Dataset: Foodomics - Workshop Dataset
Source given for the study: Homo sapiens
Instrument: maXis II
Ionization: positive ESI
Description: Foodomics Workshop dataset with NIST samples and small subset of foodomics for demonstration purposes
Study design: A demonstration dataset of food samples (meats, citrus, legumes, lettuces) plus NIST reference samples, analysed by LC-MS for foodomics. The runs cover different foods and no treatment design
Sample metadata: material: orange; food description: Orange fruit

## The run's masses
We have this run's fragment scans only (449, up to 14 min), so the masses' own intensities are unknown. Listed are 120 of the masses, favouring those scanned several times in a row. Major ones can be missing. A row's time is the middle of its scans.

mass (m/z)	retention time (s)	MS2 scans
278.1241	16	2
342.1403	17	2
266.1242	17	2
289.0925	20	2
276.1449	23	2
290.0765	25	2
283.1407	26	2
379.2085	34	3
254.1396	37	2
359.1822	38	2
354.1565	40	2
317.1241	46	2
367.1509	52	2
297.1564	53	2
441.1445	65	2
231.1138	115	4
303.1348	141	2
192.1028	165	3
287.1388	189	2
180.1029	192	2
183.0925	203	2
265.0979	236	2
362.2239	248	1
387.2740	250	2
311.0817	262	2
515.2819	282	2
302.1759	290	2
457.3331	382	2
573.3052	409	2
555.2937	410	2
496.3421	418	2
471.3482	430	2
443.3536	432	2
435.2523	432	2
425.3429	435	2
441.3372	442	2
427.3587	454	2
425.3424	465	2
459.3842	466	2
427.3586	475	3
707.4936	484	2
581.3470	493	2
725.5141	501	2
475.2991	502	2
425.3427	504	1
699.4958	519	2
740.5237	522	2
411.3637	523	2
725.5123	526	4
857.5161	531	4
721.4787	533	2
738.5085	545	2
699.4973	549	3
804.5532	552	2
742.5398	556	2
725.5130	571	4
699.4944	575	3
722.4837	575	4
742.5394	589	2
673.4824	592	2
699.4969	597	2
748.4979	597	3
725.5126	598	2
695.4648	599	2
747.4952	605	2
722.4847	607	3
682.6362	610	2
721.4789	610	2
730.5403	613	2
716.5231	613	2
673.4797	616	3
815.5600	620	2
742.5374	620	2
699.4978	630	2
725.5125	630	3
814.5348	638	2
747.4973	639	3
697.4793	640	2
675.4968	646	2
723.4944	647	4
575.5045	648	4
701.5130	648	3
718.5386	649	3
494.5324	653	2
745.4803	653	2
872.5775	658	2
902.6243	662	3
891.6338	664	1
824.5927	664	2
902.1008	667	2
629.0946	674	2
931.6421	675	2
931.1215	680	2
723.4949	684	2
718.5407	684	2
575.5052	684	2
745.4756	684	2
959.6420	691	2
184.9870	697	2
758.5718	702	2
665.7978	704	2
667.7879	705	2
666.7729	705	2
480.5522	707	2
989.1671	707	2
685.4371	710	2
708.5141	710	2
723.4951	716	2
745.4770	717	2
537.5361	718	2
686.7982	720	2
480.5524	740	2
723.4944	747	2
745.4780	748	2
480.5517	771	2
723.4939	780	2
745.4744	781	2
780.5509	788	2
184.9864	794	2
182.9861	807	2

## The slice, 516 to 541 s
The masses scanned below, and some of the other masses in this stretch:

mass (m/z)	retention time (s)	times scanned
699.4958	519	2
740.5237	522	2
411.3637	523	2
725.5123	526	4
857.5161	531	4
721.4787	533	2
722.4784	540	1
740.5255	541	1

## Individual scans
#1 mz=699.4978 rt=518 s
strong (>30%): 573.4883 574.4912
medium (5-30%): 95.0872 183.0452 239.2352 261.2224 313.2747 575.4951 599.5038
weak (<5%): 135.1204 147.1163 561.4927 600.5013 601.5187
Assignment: C39H72O8P+; most likely C39H71O8P as [M+H]+. No structure assigned.
Peak assignments:
183.0452 C12H7O2+
261.2224 C18H29O+
313.2747 C19H37O3+
561.4927 C36H65O4+
573.4883 C37H65O4+
599.5038 C39H67O4+

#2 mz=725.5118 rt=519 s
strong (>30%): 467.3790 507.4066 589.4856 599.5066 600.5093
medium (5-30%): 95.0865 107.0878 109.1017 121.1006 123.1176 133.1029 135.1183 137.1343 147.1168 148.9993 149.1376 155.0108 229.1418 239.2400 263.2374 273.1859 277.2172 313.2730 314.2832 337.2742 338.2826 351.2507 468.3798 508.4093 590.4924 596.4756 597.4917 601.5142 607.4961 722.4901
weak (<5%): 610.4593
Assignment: C41H74O8P+; most likely C41H73O8P as [M+H]+. No structure assigned.
Candidates for C41H73O8P [M+H]+, with the chance of each:
16% CCCCCC=CCC=CCCCCCCCC(=O)OCC(COP(=O)(O)OCC)OC(=O)CCCCCCCC=CCC=CCCCCC
16% CCC=CCC=CCC=CCC=CCCCCCCC(=O)OC(COC(=O)CCCCCCCCCCCCCCC)COP(=O)(O)OCC
3% CCCCC=CCCCCCCCC(=O)OCC(COP(=O)(O)OCC)OC(=O)CCCCCCCCC=CCC=CCC=CCCCCC
65% other
Peak assignments:
95.0865 C7H11+
109.1017 C8H13+
123.1176 C9H15+
133.1029 C10H13+
135.1183 C10H15+
147.1168 C11H15+
155.0108 C3H8O5P+
263.2374 C18H31O+
273.1859 C18H25O2+
277.2172 C18H29O2+
337.2742 C21H37O3+
507.4066 C31H55O5+
508.4093 C31H57O3P+•
589.4856 C37H65O5+
590.4924 C37H66O5+•
599.5066 C39H67O4+

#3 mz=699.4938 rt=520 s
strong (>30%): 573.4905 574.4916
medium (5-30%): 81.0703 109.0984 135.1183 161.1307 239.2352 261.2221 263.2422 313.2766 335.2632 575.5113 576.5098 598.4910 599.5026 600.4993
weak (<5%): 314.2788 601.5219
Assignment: C39H72O8P+; most likely C39H71O8P as [M+H]+. No structure assigned.
Peak assignments:
81.0703 C6H9+
135.1183 C10H15+
261.2221 C18H29O+
313.2766 C19H37O3+
573.4905 C37H65O4+
601.5219 C39H69O4+ (H3PO4 lost)

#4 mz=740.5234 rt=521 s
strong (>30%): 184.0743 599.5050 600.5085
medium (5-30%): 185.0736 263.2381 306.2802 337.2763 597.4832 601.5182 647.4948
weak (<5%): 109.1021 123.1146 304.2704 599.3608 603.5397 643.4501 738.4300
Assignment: Composition C41H75NO8P+; not identified further.
Peak assignments:
109.1021 C8H13+
184.0743 C5H15NO4P+
263.2381 C18H31O+
306.2802 C20H36NO+
337.2763 C21H37O3+
599.5050 C39H67O4+
603.5397 C39H71O4+
643.4501 C39H64O5P+

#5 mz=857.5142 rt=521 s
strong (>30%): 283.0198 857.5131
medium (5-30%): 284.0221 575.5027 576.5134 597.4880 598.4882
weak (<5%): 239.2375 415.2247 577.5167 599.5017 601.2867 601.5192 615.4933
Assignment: C43H79NaO13P+; most likely C43H79O13P as [M+Na]+. No structure assigned. Likely class: Glycerophospholipids.
Peak assignments:
283.0198 C6H13NaO9P+
575.5027 C35H68NaO4+
601.5192 C37H70NaO4+
857.5131 C43H79NaO13P+ (precursor)

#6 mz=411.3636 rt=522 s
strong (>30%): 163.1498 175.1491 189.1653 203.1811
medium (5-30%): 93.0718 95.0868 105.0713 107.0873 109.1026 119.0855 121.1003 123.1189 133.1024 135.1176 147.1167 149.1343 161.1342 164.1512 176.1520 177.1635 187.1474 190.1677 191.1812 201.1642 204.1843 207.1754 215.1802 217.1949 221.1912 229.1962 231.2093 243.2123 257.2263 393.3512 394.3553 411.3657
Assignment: C29H47O+; most likely C29H46O as [M+H]+. No structure assigned. Likely class: Prenol lipids.
Candidates for C29H46O [M+H]+, with the chance of each:
29% CC1(C)CCC2CCC3(C)C(=CCC4C5(C)CCC(=O)C(C)(C)C5CCC43C)C2C1
3% CC1CCC2(C)CCC3(C)C(=CCC4C5(C)CCC(=O)C(C)C5CCC43C)C2C1C
68% other
Peak assignments:
95.0868 C7H11+
105.0713 C8H9+
109.1026 C8H13+
119.0855 C9H11+
133.1024 C10H13+
135.1176 C10H15+
147.1167 C11H15+
149.1343 C11H17+
161.1342 C12H17+
163.1498 C12H19+
175.1491 C13H19+
189.1653 C14H21+
191.1812 C14H23+
201.1642 C15H21+
203.1811 C15H23+
207.1754 C14H23O+
215.1802 C16H23+
221.1912 C15H25O+
229.1962 C17H25+
243.2123 C18H27+
411.3657 C29H47O+ (precursor)

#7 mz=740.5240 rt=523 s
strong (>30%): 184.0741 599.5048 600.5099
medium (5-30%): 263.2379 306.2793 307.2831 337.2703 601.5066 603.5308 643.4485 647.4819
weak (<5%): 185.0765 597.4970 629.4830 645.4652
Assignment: Composition C41H75NO8P+; not identified further.
Peak assignments:
184.0741 C5H15NO4P+
263.2379 C18H31O+
306.2793 C20H36NO+
599.5048 C39H67O4+
645.4652 C39H66O5P+
647.4819 C39H68O5P+ (C2H7NO3 lost)

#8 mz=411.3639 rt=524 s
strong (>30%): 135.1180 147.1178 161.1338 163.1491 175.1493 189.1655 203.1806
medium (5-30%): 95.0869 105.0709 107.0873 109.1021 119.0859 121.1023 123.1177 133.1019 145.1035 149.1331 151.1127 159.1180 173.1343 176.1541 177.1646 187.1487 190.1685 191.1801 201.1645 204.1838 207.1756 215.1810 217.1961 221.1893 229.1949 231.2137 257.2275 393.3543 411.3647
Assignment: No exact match. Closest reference: Oleanolic acid, CC1(C)CCC2(C(=O)O)CCC3(C)C(=CCC4C5(C)CCC(O)C(C)(C)C5CCC43C)C2C1 ([M+H-H2O]+ 439.3571), shifted by -27.9949 (-CO). 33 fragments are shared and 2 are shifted. That gives C29H47O+. The link is tentative.
Peak assignments:
95.0869 C7H11+
109.1021 C8H13+
119.0859 C9H11+
121.1023 C9H13+
123.1177 C9H15+
133.1019 C10H13+
135.1180 C10H15+
147.1178 C11H15+
149.1331 C11H17+
159.1180 C12H15+
161.1338 C12H17+
163.1491 C12H19+
173.1343 C13H17+
175.1493 C13H19+
177.1646 C13H21+
187.1487 C14H19+
189.1655 C14H21+
191.1801 C14H23+
201.1645 C15H21+
203.1806 C15H23+
207.1756 C14H23O+
215.1810 C16H23+
217.1961 C16H25+
393.3543 C29H45+ (H2O lost)
411.3647 C29H47O+ (precursor)

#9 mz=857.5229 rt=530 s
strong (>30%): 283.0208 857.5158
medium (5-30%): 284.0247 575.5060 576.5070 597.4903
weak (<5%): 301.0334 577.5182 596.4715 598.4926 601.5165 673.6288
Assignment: C43H79NaO13P+; most likely C43H79O13P as [M+Na]+. No structure assigned.
Peak assignments:
283.0208 C6H13NaO9P+
857.5158 C43H79NaO13P+ (precursor)

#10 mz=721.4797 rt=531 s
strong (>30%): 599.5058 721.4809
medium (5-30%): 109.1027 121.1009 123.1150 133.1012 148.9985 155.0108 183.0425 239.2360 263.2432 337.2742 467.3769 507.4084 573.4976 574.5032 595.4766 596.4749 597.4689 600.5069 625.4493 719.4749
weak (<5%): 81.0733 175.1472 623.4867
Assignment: C39H71NaO8P+; most likely C39H71O8P as [M+Na]+. No structure assigned.
Peak assignments:
109.1027 C8H13+
133.1012 C10H13+
148.9985 C2H7NaO4P+
467.3769 C28H51O5+
507.4084 C31H55O5+
597.4689 C35H66O5P+
599.5058 C37H68NaO4+

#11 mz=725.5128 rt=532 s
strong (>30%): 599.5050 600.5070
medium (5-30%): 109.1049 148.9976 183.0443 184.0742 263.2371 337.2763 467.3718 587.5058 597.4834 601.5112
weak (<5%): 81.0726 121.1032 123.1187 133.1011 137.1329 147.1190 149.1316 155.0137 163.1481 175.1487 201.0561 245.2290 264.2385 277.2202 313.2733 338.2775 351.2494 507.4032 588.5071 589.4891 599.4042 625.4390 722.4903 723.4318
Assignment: C41H74O8P+; most likely C41H73O8P as [M+H]+. No structure assigned.
Peak assignments:
183.0443 C12H7O2+
201.0561 C12H9O3+
263.2371 C18H31O+
337.2763 C21H37O3+
587.5058 C38H67O4+
589.4891 C37H65O5+
599.5050 C39H67O4+

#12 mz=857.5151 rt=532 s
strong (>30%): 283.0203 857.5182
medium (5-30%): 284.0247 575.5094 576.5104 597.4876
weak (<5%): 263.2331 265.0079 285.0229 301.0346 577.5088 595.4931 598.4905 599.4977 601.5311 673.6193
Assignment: C43H79NaO13P+; most likely C43H79O13P as [M+Na]+. No structure assigned.
Peak assignments:
283.0203 C6H13NaO9P+
575.5094 C37H67O4+
857.5182 C43H79NaO13P+ (precursor)

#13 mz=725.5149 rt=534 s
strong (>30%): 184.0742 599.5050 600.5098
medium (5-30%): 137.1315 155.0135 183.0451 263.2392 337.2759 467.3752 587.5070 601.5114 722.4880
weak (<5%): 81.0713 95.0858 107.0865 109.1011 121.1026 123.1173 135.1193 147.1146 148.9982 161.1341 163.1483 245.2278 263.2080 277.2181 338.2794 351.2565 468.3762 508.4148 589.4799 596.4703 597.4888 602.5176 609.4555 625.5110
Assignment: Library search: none. Tentative formulas, best first: C39H75NaO8P+, score 0.11.

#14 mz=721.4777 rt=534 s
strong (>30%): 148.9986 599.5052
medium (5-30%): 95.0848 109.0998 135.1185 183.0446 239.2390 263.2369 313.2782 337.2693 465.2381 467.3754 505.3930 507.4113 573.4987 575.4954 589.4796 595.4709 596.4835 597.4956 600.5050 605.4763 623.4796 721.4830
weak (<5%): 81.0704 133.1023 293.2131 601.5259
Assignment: C39H71NaO8P+; most likely C39H71O8P as [M+Na]+. No structure assigned.
Peak assignments:
81.0704 C6H9+
133.1023 C10H13+
135.1185 C10H15+
148.9986 C2H7NaO4P+
183.0446 C12H7O2+
239.2390 C16H31O+
263.2369 C16H32NaO+
293.2131 C18H29O3+
465.2381 C23H39NaO6P+
505.3930 C31H53O5+
589.4796 C37H66O3P+
599.5052 C37H68NaO4+
623.4796 C35H69NaO5P+ (C4H2O3 lost)
721.4830 C39H71NaO8P+ (precursor)

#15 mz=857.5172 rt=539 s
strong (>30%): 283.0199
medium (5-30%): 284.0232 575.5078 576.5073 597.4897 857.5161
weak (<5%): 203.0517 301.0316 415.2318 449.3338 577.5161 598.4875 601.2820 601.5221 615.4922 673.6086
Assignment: C43H79NaO13P+; most likely C43H79O13P as [M+Na]+. No structure assigned.
Peak assignments:
283.0199 C6H13NaO9P+
575.5078 C37H67O4+
857.5161 C43H79NaO13P+ (precursor)

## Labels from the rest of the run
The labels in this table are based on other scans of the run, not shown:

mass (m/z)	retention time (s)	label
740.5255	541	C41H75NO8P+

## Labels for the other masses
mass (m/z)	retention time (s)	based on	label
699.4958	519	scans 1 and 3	probably C39H71O8P [M+H]+
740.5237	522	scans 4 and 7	C41H75NO8P+
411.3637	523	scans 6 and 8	probably C29H46O [M+H]+
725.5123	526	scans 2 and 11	probably C41H73O8P [M+H]+
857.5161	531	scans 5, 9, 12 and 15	probably C43H79O13P [M+Na]+
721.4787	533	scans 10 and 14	probably C39H71O8P [M+Na]+
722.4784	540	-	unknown